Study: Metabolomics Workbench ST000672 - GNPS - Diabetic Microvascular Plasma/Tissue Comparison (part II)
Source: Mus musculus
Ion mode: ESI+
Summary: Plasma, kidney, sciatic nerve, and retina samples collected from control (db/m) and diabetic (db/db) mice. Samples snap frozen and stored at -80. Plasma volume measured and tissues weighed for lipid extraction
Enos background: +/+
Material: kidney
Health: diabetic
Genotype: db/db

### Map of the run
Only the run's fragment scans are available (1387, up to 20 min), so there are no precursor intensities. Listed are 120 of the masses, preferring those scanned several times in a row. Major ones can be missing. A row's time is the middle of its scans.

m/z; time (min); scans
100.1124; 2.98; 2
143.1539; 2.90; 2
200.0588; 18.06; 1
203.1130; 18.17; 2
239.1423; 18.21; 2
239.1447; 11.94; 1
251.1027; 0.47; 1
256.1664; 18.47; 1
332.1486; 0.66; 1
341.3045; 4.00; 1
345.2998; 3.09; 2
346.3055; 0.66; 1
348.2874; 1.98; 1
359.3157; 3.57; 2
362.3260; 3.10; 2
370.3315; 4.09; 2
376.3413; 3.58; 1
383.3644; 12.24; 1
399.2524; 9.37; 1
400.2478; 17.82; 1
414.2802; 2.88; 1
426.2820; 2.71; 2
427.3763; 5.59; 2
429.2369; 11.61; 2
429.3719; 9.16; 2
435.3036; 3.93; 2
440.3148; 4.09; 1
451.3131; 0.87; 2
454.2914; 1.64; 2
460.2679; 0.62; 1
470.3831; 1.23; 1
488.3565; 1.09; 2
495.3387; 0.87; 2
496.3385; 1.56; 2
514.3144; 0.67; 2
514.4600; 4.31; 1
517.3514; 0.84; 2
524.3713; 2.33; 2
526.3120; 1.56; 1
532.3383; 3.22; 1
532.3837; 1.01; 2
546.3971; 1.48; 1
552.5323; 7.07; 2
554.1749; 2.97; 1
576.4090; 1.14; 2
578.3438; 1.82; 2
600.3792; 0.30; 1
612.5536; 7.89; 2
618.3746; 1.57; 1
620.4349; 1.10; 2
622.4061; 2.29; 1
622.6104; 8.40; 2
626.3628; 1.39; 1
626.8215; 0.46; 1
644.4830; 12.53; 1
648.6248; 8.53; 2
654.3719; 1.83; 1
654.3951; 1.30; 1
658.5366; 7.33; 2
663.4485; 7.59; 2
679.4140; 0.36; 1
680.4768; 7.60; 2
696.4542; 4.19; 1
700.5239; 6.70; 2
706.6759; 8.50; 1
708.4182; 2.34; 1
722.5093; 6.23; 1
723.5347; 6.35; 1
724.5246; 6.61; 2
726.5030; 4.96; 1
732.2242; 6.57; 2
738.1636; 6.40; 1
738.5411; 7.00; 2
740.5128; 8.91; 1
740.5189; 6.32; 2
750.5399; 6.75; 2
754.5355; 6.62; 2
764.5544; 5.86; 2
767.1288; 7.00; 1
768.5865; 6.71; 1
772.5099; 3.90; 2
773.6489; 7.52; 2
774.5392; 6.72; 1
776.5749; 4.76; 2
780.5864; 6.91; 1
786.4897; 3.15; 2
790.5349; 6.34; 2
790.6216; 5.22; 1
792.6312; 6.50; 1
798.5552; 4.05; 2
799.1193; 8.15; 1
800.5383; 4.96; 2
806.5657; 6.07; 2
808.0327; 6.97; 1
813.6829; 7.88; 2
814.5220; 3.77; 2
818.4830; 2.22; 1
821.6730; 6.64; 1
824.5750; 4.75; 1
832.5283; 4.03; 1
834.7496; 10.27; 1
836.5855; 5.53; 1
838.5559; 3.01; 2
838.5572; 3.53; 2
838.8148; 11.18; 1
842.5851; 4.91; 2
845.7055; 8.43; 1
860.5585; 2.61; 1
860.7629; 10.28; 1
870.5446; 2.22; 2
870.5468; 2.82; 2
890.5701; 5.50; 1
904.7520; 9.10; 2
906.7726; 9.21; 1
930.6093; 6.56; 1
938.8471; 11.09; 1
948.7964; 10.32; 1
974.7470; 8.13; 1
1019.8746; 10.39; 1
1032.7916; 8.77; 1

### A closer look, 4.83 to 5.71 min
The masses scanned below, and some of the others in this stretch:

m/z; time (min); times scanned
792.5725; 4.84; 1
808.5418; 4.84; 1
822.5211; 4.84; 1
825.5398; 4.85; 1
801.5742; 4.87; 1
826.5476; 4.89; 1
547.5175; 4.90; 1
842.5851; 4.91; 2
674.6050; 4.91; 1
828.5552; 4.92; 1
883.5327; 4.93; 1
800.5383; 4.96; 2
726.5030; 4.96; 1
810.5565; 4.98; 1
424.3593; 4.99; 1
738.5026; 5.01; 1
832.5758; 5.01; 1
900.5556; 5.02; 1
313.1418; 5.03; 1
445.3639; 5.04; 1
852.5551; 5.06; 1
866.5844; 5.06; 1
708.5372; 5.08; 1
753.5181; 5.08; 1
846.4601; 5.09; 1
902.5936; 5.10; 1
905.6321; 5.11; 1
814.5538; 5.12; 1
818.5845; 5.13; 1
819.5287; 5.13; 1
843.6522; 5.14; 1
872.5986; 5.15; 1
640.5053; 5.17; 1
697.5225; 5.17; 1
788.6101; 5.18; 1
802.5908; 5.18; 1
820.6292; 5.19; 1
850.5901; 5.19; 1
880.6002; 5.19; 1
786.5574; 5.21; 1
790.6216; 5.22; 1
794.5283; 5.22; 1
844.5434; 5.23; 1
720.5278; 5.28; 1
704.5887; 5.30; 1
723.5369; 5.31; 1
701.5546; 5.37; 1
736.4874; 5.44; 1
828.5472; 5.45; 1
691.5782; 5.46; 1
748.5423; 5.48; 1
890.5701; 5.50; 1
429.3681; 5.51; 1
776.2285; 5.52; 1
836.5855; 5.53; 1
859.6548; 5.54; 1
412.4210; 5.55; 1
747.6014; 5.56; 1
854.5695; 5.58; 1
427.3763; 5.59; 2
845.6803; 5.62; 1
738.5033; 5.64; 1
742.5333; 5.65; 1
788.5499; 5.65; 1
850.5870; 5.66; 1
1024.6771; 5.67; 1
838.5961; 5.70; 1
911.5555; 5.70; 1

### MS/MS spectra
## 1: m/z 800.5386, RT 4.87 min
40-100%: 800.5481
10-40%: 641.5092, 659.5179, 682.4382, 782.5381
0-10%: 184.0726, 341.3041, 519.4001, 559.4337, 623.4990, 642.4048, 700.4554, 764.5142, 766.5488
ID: Fragment formulas: 782.5381 C43H77NO9P+, 659.5179 C41H72O4P+, 559.4337 C35H59O5+. Ion formula probably C43H79NO10P+. Likely class: Glycerophospholipids.

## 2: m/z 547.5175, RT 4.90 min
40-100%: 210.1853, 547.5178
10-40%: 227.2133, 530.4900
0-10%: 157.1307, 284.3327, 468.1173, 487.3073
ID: Assigned ions: 530.4900 C35H64NO2+, 210.1853 C13H24NO+. The ion is best explained as C35H67N2O2+.

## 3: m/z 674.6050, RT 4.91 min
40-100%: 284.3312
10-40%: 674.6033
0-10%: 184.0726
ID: Candidate ion formulas, none certain: C43H80NO4+ 0.50.

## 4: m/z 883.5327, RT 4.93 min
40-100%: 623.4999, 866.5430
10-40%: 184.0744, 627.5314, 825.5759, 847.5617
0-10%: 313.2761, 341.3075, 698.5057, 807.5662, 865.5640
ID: Ion formula probably C47H80O13P+. This scan alone may not settle the call.

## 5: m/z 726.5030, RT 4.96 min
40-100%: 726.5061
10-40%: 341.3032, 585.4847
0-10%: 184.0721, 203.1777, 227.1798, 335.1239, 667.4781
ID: Composition C40H73NO8P+; not identified further. Likely class: Glycerophospholipids.

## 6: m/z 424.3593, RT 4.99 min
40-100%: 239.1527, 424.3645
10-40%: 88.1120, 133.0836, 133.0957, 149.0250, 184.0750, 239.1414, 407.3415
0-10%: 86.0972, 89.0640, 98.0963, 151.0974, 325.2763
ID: Ion formula probably C22H50NO6+. This scan alone may not settle the call.

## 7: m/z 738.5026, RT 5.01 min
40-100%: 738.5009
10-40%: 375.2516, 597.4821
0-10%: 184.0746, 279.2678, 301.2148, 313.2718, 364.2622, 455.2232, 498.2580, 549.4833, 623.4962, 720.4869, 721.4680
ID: Level 4: C41H73NO8P+.

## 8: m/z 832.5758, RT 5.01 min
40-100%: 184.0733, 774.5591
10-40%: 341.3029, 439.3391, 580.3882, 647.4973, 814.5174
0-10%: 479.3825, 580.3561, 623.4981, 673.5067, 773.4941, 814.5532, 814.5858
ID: [M+H]+ of PC 40:7, C48H82NO8P (rule-based lipid annotation).

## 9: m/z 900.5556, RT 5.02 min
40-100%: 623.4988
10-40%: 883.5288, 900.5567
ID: Likely formula C47H79O13P ([M+NH4]+, ion C47H83NO13P+). Likely class: Glycerophospholipids.

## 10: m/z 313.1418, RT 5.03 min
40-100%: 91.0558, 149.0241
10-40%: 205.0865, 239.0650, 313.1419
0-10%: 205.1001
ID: Peaks explained: 205.1001 C16H13+, 205.0865 C12H13O3+, 149.0241 C8H5O3+. [M+H]+ of C19H20O4; probably Benzyl butyl phthalate, CCCCOC(=O)c1ccccc1C(=O)OCc1ccccc1 or a near isomer. Likely class: Benzene and substituted derivatives.
Chance of each structure for C19H20O4 [M+H]+:
  Benzyl butyl phthalate, CCCCOC(=O)c1ccccc1C(=O)OCc1ccccc1 (45%)
  not listed (55%)

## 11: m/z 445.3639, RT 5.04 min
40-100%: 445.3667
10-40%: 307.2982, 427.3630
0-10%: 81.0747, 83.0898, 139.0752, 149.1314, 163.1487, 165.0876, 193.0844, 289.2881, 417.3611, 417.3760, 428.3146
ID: Ion formula probably C29H49O3+. This scan alone may not settle the call.

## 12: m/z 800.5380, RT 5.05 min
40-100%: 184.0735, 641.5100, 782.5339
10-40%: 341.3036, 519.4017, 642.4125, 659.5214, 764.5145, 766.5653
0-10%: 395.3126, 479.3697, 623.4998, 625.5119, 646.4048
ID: Assigned product ions: 782.5339 C43H77NO9P+, 642.4125 C34H61NO8P+, 519.4017 C32H55O5+, 341.3036 C21H41O3+. Ion formula probably C43H79NO10P+. Likely class: Glycerophospholipids.

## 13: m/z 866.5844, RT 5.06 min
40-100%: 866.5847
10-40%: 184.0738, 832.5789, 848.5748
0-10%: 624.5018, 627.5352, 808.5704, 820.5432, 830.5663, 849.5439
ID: Probably PC 40:6;O2, C48H84NO10P, as [M+H]+.

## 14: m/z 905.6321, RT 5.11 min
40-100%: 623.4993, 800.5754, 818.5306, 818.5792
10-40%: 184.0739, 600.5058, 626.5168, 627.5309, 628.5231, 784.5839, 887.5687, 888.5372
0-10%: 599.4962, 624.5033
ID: Ion formula probably C51H90N2O9P+.

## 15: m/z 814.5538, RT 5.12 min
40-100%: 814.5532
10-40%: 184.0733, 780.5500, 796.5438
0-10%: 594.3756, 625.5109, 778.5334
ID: Ion formula probably C44H81NO10P+. Likely class: Glycerophospholipids.

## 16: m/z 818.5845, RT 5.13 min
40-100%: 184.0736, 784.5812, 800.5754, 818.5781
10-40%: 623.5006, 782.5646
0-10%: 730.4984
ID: Mass differences fit H2O to 800.5754, 2 H2O to 782.5646.

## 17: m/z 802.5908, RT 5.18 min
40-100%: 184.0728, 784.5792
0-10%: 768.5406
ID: Ion formula probably C44H85NO9P+. This scan alone may not settle the call.

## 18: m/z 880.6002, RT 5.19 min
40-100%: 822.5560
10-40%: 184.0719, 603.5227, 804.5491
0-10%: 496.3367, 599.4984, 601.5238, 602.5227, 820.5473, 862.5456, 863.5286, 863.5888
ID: Ion formula probably C49H87NO10P+.

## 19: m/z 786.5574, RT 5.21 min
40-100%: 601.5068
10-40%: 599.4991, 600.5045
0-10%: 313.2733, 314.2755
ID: Ion formula probably C43H81NO9P+.

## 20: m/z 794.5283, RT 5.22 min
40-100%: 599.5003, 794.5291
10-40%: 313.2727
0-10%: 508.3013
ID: Ion formula probably C44H77NO9P+. This ion alone may not settle the call.

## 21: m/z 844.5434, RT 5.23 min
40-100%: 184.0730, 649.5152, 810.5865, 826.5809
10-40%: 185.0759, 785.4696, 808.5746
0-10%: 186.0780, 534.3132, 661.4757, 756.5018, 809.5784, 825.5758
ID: Ion formula probably C46H80NNaO9P+. This ion alone may not settle the call.

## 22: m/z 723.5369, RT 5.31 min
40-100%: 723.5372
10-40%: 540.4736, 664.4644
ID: A weak lead: SM 34:2;O2, C39H77N2O6P, [M+Na]+.

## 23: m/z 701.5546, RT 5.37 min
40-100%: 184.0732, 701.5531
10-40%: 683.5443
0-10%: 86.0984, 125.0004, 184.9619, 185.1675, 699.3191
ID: Appears at about the same time as scan 22, and together they fit one molecule, C39H77N2O6P, as [M+Na]+ there and [M+H]+ here. sphingomyelin; SM 34:2;O2; C39H77N2O6P; [M+H]+. Sum composition; the individual chains are not resolved.

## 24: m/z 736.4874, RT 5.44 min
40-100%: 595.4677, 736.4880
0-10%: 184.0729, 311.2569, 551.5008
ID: Composition C41H71NO8P+; not identified further.

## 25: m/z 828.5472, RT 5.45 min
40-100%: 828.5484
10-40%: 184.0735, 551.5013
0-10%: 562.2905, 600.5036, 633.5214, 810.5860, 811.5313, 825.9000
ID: Fragments are those of a phosphatidylcholine. Mass fits PC 40:9, C48H78NO8P, as [M+H]+.

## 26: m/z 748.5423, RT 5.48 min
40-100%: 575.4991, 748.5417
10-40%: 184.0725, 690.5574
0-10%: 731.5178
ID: Candidate ion formulas, none certain: C42H74N3O8+ 0.47.

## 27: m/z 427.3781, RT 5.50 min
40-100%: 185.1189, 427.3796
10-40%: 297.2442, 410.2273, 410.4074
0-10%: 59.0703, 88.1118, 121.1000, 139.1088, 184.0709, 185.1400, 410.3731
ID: Composition C26H51O4+; not identified further. This scan alone may not settle the call.

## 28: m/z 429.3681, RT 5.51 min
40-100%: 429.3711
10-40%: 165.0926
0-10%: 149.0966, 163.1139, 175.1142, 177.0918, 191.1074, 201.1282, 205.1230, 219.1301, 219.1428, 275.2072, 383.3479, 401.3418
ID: Composition C29H49O2+; not identified further. This scan alone may not settle the call.

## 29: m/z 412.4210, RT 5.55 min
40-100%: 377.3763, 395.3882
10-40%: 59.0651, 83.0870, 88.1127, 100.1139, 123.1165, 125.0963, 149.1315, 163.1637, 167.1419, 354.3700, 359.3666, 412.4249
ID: Low-mass fragments fit 123.1165 C9H15+, 88.1127 C5H14N+.

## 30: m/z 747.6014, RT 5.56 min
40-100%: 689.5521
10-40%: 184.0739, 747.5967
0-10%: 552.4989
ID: Candidate ion formulas, none certain: C41H83N2O9+ 0.10.

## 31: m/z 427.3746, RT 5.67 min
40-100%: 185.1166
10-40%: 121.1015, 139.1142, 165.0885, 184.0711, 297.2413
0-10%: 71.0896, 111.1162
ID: Candidate ion formulas, none certain: C26H51O4+ 0.61. The first would be C26H50O4 as [M+H]+. Assuming C26H51O4+: peaks explained: 297.2413 C18H33O3+, 185.1166 C10H17O3+.

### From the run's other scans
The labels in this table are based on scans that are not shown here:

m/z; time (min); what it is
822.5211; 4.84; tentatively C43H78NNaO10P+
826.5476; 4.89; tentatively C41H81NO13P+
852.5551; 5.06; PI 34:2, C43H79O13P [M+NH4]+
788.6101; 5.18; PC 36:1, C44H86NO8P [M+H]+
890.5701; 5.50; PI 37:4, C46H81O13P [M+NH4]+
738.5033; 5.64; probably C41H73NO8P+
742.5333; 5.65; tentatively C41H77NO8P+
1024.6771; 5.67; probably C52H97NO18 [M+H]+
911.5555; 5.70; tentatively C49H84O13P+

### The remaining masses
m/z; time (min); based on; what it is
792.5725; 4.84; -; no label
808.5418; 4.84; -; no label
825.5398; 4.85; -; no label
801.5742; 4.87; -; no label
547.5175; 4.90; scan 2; C35H67N2O2+
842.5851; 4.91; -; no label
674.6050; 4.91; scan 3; no label
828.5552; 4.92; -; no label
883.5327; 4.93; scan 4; tentatively C47H80O13P+
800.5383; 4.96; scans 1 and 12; tentatively C43H79NO10P+
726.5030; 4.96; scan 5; C40H73NO8P+
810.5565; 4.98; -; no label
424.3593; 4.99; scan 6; tentatively C22H50NO6+
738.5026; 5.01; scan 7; C41H73NO8P+
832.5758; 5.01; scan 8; PC 40:7, C48H82NO8P [M+H]+
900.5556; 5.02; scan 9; probably C47H79O13P [M+NH4]+
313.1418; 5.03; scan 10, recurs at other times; likely Benzyl butyl phthalate or an isomer, C19H20O4 [M+H]+, usually a lab contaminant (perhaps background, or a peak's tail)
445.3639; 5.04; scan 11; tentatively C29H49O3+
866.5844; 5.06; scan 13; likely PC 40:6;O2, C48H84NO10P [M+H]+
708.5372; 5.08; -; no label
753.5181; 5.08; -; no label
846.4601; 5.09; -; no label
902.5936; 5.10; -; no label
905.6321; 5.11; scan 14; tentatively C51H90N2O9P+
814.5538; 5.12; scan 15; tentatively C44H81NO10P+
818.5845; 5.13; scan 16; no label
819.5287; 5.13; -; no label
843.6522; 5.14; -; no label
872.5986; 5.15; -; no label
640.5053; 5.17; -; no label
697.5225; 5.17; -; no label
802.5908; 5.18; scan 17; tentatively C44H85NO9P+
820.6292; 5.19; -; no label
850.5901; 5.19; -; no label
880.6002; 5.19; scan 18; tentatively C49H87NO10P+
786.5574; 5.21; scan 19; tentatively C43H81NO9P+
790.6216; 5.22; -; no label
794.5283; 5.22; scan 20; tentatively C44H77NO9P+
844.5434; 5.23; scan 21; tentatively C46H80NNaO9P+
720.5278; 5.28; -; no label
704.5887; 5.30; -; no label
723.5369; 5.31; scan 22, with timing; probably [M+Na]+ of the molecule that gives 701.5546 (SM 34:2;O2)
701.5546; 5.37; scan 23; SM 34:2;O2, C39H77N2O6P [M+H]+
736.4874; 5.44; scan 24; probably C41H71NO8P+
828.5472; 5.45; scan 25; PC 40:9, C48H78NO8P [M+H]+
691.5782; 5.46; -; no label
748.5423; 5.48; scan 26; no label
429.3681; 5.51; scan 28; probably C29H49O2+
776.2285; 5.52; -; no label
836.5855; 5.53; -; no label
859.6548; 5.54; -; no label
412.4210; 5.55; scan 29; no label
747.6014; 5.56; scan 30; no label
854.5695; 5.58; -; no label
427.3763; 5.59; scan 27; probably C26H51O4+
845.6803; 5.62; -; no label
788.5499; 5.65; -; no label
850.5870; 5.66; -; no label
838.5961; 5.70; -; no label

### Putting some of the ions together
- At 5.37 min, 2 masses probably come from one molecule, SM 34:2;O2 (C39H77N2O6P): 701.5546 [M+H]+ and 723.5369 [M+Na]+.